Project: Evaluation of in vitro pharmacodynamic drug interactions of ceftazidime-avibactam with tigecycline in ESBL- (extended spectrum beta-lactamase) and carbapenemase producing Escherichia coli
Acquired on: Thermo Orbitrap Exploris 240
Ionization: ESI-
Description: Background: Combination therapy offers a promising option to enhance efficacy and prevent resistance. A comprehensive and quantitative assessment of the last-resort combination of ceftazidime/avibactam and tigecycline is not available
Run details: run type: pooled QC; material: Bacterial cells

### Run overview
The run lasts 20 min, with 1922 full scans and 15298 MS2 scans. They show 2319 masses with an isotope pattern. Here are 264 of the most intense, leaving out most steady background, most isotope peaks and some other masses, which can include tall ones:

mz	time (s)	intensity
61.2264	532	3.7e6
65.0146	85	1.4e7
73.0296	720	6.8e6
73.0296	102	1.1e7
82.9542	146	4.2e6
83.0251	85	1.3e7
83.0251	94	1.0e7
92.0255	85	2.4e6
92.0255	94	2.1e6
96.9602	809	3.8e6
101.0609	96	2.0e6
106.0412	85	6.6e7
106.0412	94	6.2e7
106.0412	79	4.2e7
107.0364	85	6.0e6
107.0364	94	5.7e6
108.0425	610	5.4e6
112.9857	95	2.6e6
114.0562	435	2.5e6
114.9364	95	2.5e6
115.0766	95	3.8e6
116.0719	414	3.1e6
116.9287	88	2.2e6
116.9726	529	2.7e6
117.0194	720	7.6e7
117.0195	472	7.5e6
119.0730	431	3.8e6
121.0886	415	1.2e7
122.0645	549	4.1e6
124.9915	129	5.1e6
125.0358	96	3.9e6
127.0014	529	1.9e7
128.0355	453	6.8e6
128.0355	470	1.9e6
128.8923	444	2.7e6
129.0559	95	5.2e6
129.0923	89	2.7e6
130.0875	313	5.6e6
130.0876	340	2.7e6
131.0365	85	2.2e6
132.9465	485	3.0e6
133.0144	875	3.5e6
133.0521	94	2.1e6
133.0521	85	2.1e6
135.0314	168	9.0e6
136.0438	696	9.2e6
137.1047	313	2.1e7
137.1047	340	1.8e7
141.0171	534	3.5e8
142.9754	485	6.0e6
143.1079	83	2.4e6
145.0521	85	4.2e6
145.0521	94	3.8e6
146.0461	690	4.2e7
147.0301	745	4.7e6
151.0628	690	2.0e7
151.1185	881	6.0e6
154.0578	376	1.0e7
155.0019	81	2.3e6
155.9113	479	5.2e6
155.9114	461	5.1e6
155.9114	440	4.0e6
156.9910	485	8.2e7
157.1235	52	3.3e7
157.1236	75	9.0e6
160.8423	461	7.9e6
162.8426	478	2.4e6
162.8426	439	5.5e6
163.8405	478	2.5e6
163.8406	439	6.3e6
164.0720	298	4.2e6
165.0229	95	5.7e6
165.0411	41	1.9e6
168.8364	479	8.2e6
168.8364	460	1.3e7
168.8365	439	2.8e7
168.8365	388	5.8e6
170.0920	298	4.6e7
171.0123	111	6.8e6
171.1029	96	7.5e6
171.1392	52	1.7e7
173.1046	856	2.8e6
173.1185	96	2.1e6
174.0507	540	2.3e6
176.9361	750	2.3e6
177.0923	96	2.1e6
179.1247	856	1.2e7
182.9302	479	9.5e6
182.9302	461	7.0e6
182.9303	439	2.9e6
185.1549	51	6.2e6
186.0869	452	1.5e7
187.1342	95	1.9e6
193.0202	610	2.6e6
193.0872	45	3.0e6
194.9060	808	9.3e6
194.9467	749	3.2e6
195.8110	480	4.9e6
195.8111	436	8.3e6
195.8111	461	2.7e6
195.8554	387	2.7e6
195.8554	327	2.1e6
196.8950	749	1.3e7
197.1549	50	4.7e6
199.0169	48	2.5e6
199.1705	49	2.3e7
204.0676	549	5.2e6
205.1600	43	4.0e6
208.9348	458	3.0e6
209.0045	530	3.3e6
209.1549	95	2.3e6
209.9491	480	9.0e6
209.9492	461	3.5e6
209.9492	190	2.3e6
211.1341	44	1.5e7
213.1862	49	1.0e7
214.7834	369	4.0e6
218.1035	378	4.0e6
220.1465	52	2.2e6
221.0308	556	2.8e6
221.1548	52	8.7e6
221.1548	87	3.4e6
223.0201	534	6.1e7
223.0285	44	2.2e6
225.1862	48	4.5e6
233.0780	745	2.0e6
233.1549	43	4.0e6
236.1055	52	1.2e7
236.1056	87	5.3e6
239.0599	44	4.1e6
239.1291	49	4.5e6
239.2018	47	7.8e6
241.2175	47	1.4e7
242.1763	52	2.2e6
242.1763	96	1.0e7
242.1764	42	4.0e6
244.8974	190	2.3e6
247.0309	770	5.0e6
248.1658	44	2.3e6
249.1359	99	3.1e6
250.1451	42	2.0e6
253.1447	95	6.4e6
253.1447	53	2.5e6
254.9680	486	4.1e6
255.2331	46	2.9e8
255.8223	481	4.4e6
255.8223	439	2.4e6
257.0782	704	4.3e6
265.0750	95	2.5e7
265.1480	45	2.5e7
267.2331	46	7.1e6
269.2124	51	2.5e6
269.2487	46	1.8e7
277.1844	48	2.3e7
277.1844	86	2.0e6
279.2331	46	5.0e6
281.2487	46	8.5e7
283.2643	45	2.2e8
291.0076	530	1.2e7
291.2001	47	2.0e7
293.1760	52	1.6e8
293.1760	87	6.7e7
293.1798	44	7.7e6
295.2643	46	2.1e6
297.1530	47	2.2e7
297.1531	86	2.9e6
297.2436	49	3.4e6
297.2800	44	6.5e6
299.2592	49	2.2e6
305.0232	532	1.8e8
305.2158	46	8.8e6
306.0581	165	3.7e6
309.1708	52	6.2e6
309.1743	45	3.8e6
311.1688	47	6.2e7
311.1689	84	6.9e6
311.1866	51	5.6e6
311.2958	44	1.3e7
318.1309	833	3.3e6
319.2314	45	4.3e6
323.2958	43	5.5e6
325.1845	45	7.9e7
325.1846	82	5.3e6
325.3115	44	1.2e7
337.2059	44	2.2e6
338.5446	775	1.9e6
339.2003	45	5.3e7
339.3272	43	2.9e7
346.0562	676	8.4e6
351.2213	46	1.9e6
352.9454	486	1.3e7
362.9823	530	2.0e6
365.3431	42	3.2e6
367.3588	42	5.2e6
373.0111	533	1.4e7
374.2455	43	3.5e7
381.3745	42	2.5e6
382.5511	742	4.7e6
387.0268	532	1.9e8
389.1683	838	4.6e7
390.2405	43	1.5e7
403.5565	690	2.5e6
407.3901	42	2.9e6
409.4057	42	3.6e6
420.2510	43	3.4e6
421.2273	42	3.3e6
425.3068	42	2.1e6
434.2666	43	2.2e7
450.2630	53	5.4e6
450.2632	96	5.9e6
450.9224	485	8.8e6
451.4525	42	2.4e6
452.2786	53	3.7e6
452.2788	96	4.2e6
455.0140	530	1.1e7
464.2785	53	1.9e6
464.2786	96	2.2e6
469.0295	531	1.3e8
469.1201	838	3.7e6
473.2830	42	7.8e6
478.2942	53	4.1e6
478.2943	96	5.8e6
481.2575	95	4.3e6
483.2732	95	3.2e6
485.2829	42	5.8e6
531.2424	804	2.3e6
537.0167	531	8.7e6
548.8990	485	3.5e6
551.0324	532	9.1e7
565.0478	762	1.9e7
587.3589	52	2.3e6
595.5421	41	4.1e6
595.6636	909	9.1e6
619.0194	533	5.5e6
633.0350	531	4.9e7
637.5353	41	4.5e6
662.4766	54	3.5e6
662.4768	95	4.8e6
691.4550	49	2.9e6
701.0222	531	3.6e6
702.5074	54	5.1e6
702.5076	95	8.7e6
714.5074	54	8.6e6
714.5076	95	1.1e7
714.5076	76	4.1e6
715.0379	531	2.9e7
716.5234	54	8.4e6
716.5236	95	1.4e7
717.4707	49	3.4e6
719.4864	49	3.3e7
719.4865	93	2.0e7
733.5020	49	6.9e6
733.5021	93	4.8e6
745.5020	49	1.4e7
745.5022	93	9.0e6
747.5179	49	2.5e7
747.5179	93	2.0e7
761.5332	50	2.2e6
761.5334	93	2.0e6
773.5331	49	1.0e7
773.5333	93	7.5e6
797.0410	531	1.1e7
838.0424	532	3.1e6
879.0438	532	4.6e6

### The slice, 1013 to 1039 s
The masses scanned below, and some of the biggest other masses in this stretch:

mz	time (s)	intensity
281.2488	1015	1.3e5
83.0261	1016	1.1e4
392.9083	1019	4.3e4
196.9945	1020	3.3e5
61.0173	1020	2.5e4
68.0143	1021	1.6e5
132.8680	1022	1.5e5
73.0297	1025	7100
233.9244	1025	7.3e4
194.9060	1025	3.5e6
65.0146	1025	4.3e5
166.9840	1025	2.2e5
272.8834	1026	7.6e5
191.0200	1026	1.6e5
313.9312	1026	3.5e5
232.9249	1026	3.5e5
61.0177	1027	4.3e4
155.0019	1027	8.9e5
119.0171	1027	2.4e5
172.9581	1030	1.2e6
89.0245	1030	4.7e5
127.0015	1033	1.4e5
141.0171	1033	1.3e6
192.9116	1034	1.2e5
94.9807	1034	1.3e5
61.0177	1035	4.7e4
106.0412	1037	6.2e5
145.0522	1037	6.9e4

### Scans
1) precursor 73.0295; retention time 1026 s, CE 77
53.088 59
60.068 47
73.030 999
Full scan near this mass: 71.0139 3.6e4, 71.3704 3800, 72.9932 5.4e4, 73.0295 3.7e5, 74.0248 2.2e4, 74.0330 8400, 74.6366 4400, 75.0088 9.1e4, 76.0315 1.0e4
The ion is C3H5O2-. A better scan would help confirm this.

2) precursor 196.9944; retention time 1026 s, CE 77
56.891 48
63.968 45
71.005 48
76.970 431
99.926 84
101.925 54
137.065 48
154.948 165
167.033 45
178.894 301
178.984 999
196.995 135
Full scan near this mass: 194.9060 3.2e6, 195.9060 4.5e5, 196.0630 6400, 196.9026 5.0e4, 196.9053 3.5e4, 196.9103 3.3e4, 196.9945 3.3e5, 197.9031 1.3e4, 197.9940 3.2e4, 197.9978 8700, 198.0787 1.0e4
Reads as inorganic or metal-containing ion. Confidence 0.80.

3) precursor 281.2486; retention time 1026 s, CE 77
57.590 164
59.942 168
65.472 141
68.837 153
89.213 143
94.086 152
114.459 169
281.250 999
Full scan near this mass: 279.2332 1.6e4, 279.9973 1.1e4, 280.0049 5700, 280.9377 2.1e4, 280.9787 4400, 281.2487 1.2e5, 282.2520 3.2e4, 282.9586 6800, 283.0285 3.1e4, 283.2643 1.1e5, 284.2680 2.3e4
The ion is C18H33O2-. A better scan would help confirm this. Much of the strong signal is not assigned to this ion.

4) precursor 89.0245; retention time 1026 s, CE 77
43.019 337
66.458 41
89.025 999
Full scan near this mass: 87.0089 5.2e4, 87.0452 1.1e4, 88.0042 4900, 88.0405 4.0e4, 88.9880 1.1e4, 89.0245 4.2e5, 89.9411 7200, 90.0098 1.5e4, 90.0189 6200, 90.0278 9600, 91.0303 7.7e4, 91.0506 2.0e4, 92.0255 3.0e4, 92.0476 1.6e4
The ion is C3H5O3-. A better scan would help confirm this. Confidence 0.98.
Peak assignments: 43.019 C2H3O- (loss of CH2O2) | 89.025 precursor

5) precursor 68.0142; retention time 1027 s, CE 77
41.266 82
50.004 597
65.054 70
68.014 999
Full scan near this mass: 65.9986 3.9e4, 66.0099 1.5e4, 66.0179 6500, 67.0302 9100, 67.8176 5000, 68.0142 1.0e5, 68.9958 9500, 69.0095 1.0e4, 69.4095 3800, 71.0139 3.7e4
C3H2NO-; most likely C3H3NO as [M-H]-. No structure assigned. A better scan would help confirm this. Confidence 0.90.
Candidates for C3H3NO [M-H]-, with the chance of each: 2-aminocycloprop-2-en-1-one, Nc1cc1=O: 4% | Propiolamide, C#CC(N)=O: 4% | Acetyl cyanide, CC(=O)C#N: 3% | other: 89%
Peak assignments: 50.004 C3N- (loss of H2O) | 68.014 precursor

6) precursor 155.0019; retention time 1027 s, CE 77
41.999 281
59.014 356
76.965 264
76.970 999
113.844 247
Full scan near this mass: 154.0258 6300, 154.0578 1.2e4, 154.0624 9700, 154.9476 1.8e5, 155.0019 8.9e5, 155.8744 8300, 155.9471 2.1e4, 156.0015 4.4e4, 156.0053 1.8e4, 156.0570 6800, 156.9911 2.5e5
Ion formula probably C3H7O5S-. Confidence 0.78.
Peak assignments: 59.014 C2H3O2- (loss of CH4O3S) | 76.970 CHO2S- (loss of C2H6O3)

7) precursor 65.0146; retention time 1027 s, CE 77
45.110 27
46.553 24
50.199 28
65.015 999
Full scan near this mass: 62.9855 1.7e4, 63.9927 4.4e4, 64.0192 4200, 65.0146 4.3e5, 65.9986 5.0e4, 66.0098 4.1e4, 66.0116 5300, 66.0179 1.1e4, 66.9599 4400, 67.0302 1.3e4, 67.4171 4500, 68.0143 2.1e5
The ion is C3HN2-. A better scan would help confirm this.

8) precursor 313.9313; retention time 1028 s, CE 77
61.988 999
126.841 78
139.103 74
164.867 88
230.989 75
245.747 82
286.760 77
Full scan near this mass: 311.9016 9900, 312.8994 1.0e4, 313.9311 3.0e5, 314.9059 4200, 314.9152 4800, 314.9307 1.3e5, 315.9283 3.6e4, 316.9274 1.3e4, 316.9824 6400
Reads as inorganic or metal-containing ion. A better scan would help confirm this. Confidence 0.78.

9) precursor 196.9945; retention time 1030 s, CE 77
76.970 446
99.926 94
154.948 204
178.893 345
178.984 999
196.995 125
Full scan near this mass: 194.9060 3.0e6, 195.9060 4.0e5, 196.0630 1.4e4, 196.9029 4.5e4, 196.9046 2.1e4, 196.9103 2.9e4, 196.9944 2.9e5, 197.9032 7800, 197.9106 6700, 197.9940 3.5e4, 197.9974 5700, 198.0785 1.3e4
Reads as inorganic or metal-containing ion. Confidence 0.80.

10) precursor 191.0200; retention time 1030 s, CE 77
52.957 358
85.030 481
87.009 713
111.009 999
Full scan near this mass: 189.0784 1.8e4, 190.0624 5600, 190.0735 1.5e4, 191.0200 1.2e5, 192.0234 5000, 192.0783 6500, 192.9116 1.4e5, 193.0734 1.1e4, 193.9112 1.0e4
Tentatively Citric acid, O=C(O)CC(O)(CC(=O)O)C(=O)O or a related isomer (C6H8O7, [M-H]-). Confidence 0.63.
Candidates for C6H8O7 [M-H]-, with the chance of each: Citric acid, O=C(O)CC(O)(CC(=O)O)C(=O)O: 48% | 2-(dioxiran-3-ylmethyl)-2-hydroxybutanedioic acid, O=C(O)CC(O)(CC1OO1)C(=O)O: 10% | Glucaro-1,4-lactone, O=C1OC(C(O)C(=O)O)C(O)C1O: 3% | other: 39%
Peak assignments: 85.030 C4H5O2- | 87.009 C3H3O3- | 111.009 C5H3O3- (loss of CH4O4)

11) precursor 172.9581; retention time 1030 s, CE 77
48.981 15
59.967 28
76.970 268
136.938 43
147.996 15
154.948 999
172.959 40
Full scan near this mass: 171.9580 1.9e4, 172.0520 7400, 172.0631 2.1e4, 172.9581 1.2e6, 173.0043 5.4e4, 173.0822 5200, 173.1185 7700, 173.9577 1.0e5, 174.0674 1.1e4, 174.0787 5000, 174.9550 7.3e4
Ion formula probably C2H5O5S2-. Another ion of the same compound would help confirm this. Confidence 0.78.
Peak assignments: 76.970 CHO2S- (loss of CH4O3S) | 136.938 C2HO3S2- (loss of 2 H2O) | 154.948 C2H3O4S2- (loss of H2O) | 172.959 precursor

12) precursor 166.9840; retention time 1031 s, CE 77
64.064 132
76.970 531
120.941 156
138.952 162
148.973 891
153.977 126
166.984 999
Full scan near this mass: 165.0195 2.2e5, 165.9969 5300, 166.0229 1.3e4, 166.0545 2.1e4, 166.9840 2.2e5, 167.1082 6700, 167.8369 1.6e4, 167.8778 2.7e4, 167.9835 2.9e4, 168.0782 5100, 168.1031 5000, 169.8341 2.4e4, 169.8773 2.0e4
Reads as inorganic or metal-containing ion. Confidence 0.80.

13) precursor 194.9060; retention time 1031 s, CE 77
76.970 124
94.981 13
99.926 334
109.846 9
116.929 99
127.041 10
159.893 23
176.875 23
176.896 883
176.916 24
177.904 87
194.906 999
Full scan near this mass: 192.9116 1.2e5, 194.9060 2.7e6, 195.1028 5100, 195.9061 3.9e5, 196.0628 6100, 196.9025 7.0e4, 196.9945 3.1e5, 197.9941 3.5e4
Reads as inorganic or metal-containing ion. Confidence 0.80.

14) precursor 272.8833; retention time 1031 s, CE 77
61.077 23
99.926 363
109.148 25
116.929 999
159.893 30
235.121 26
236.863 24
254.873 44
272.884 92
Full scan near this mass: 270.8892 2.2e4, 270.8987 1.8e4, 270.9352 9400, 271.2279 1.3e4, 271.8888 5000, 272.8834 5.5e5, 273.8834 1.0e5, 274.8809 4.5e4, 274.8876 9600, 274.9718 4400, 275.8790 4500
Reads as inorganic or metal-containing ion. A better scan would help confirm this. Confidence 0.78.

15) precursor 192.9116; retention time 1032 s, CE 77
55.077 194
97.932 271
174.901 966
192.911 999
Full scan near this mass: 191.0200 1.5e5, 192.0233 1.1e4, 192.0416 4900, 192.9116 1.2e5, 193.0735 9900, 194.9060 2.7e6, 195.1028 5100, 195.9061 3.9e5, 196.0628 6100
Reads as inorganic or metal-containing ion. A better scan would help confirm this. Confidence 0.78.

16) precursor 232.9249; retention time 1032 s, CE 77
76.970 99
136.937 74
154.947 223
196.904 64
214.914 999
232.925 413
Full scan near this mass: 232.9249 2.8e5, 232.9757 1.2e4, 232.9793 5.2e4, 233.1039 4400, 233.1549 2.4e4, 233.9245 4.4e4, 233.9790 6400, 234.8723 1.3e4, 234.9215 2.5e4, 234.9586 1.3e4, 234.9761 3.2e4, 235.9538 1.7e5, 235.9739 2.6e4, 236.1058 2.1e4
Reads as inorganic or metal-containing ion. Confidence 0.80.

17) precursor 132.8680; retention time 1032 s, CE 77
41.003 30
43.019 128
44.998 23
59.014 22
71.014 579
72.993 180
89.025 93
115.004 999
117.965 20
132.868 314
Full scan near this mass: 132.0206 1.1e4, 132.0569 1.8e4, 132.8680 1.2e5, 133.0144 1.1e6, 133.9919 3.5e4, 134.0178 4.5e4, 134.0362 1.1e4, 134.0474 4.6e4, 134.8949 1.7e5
Not annotated. The spectrum may be mixed.

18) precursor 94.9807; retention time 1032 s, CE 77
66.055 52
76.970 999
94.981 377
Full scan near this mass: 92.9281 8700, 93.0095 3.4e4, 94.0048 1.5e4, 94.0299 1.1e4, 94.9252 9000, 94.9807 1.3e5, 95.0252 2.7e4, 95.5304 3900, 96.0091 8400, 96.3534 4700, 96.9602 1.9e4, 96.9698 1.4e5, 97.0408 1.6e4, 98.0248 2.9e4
The ion is CH3O3S-. A better scan would help confirm this. Confidence 0.90.
Candidates for CH4O3S [M-H]-, with the chance of each: Methanesulfonic acid, CS(=O)(=O)O: 23% | C=S(=O)(O)O: 3% | other: 74%
Peak assignments: 76.970 CHO2S- (loss of H2O) | 94.981 precursor

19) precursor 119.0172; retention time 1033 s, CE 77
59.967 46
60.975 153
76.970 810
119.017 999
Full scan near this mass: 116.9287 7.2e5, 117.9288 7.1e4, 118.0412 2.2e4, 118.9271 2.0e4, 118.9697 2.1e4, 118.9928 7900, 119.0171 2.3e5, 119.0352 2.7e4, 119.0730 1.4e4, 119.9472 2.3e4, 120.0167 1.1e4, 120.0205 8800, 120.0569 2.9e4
Ion formula probably C4H7O2S-. Confidence 0.86.
Peak assignments: 60.975 CHOS- (loss of C3H6O) | 76.970 CHO2S- (loss of C3H6) | 119.017 precursor

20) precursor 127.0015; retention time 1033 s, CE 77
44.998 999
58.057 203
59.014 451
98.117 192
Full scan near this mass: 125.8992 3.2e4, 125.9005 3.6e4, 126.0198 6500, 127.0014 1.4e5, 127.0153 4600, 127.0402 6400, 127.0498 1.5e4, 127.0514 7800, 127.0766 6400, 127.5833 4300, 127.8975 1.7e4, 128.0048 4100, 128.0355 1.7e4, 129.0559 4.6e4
Likely salt cluster ion: C3H4O4Na-. A better scan would help confirm this. Confidence 0.95.

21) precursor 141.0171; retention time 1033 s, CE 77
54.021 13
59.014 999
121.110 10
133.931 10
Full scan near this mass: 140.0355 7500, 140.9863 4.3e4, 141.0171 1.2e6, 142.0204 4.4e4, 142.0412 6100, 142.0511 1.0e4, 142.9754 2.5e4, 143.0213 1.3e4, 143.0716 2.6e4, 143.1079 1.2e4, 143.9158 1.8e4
Ion formula probably C4H6NaO4-. Another ion of the same compound would help confirm this. Confidence 0.84.
Peak assignments: 59.014 C2H3O2- (loss of C2H3NaO2)

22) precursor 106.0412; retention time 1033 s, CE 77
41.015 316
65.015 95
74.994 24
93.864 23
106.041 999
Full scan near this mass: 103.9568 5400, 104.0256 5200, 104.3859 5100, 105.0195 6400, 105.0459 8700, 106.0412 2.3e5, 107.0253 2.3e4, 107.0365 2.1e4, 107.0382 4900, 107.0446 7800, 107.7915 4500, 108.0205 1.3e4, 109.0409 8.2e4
C5H4N3-; most likely C5H5N3 as [M-H]-. No structure assigned. Confidence 0.89.
Peak assignments: 65.015 C3HN2- (loss of C2H3N) | 106.041 precursor

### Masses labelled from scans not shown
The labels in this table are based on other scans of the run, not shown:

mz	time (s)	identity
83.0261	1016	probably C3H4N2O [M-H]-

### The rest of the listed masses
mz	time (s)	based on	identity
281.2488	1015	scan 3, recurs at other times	probably C18H33O2- (the spectrum may be mixed) (perhaps background, or a peak's tail)
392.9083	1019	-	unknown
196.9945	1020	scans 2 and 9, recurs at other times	probably an inorganic or metal-containing ion (perhaps background, or a peak's tail)
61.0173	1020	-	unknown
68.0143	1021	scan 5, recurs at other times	probably C3H3NO [M-H]- (perhaps background, or a peak's tail)
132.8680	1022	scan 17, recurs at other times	unknown (perhaps background, or a peak's tail)
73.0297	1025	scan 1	probably C3H5O2-
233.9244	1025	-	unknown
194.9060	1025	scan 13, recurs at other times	probably an inorganic or metal-containing ion (perhaps background, or a peak's tail)
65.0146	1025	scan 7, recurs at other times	probably C3HN2- (perhaps background, or a peak's tail)
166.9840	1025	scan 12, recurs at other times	probably an inorganic or metal-containing ion (perhaps background, or a peak's tail)
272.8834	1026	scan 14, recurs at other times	probably an inorganic or metal-containing ion (perhaps background, or a peak's tail)
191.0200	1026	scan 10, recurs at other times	tentatively Citric acid or an isomer, C6H8O7 [M-H]- (perhaps background, or a peak's tail)
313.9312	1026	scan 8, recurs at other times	probably an inorganic or metal-containing ion (perhaps background, or a peak's tail)
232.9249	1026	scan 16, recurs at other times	probably an inorganic or metal-containing ion (perhaps background, or a peak's tail)
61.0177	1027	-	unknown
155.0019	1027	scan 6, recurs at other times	tentatively C3H7O5S- (perhaps background, or a peak's tail)
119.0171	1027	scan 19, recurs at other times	tentatively C4H7O2S- (perhaps background, or a peak's tail)
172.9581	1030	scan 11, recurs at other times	tentatively C2H5O5S2- (perhaps background, or a peak's tail)
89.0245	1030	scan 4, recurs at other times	probably C3H5O3- (perhaps background, or a peak's tail)
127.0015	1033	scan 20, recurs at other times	probably a salt cluster ion (perhaps background, or a peak's tail)
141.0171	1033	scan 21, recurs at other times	tentatively C4H6NaO4- (perhaps background, or a peak's tail)
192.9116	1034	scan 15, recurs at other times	probably an inorganic or metal-containing ion (perhaps background, or a peak's tail)
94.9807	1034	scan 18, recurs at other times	probably CH3O3S- (perhaps background, or a peak's tail)
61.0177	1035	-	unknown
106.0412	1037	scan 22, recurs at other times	probably C5H5N3 [M-H]- (perhaps background, or a peak's tail)
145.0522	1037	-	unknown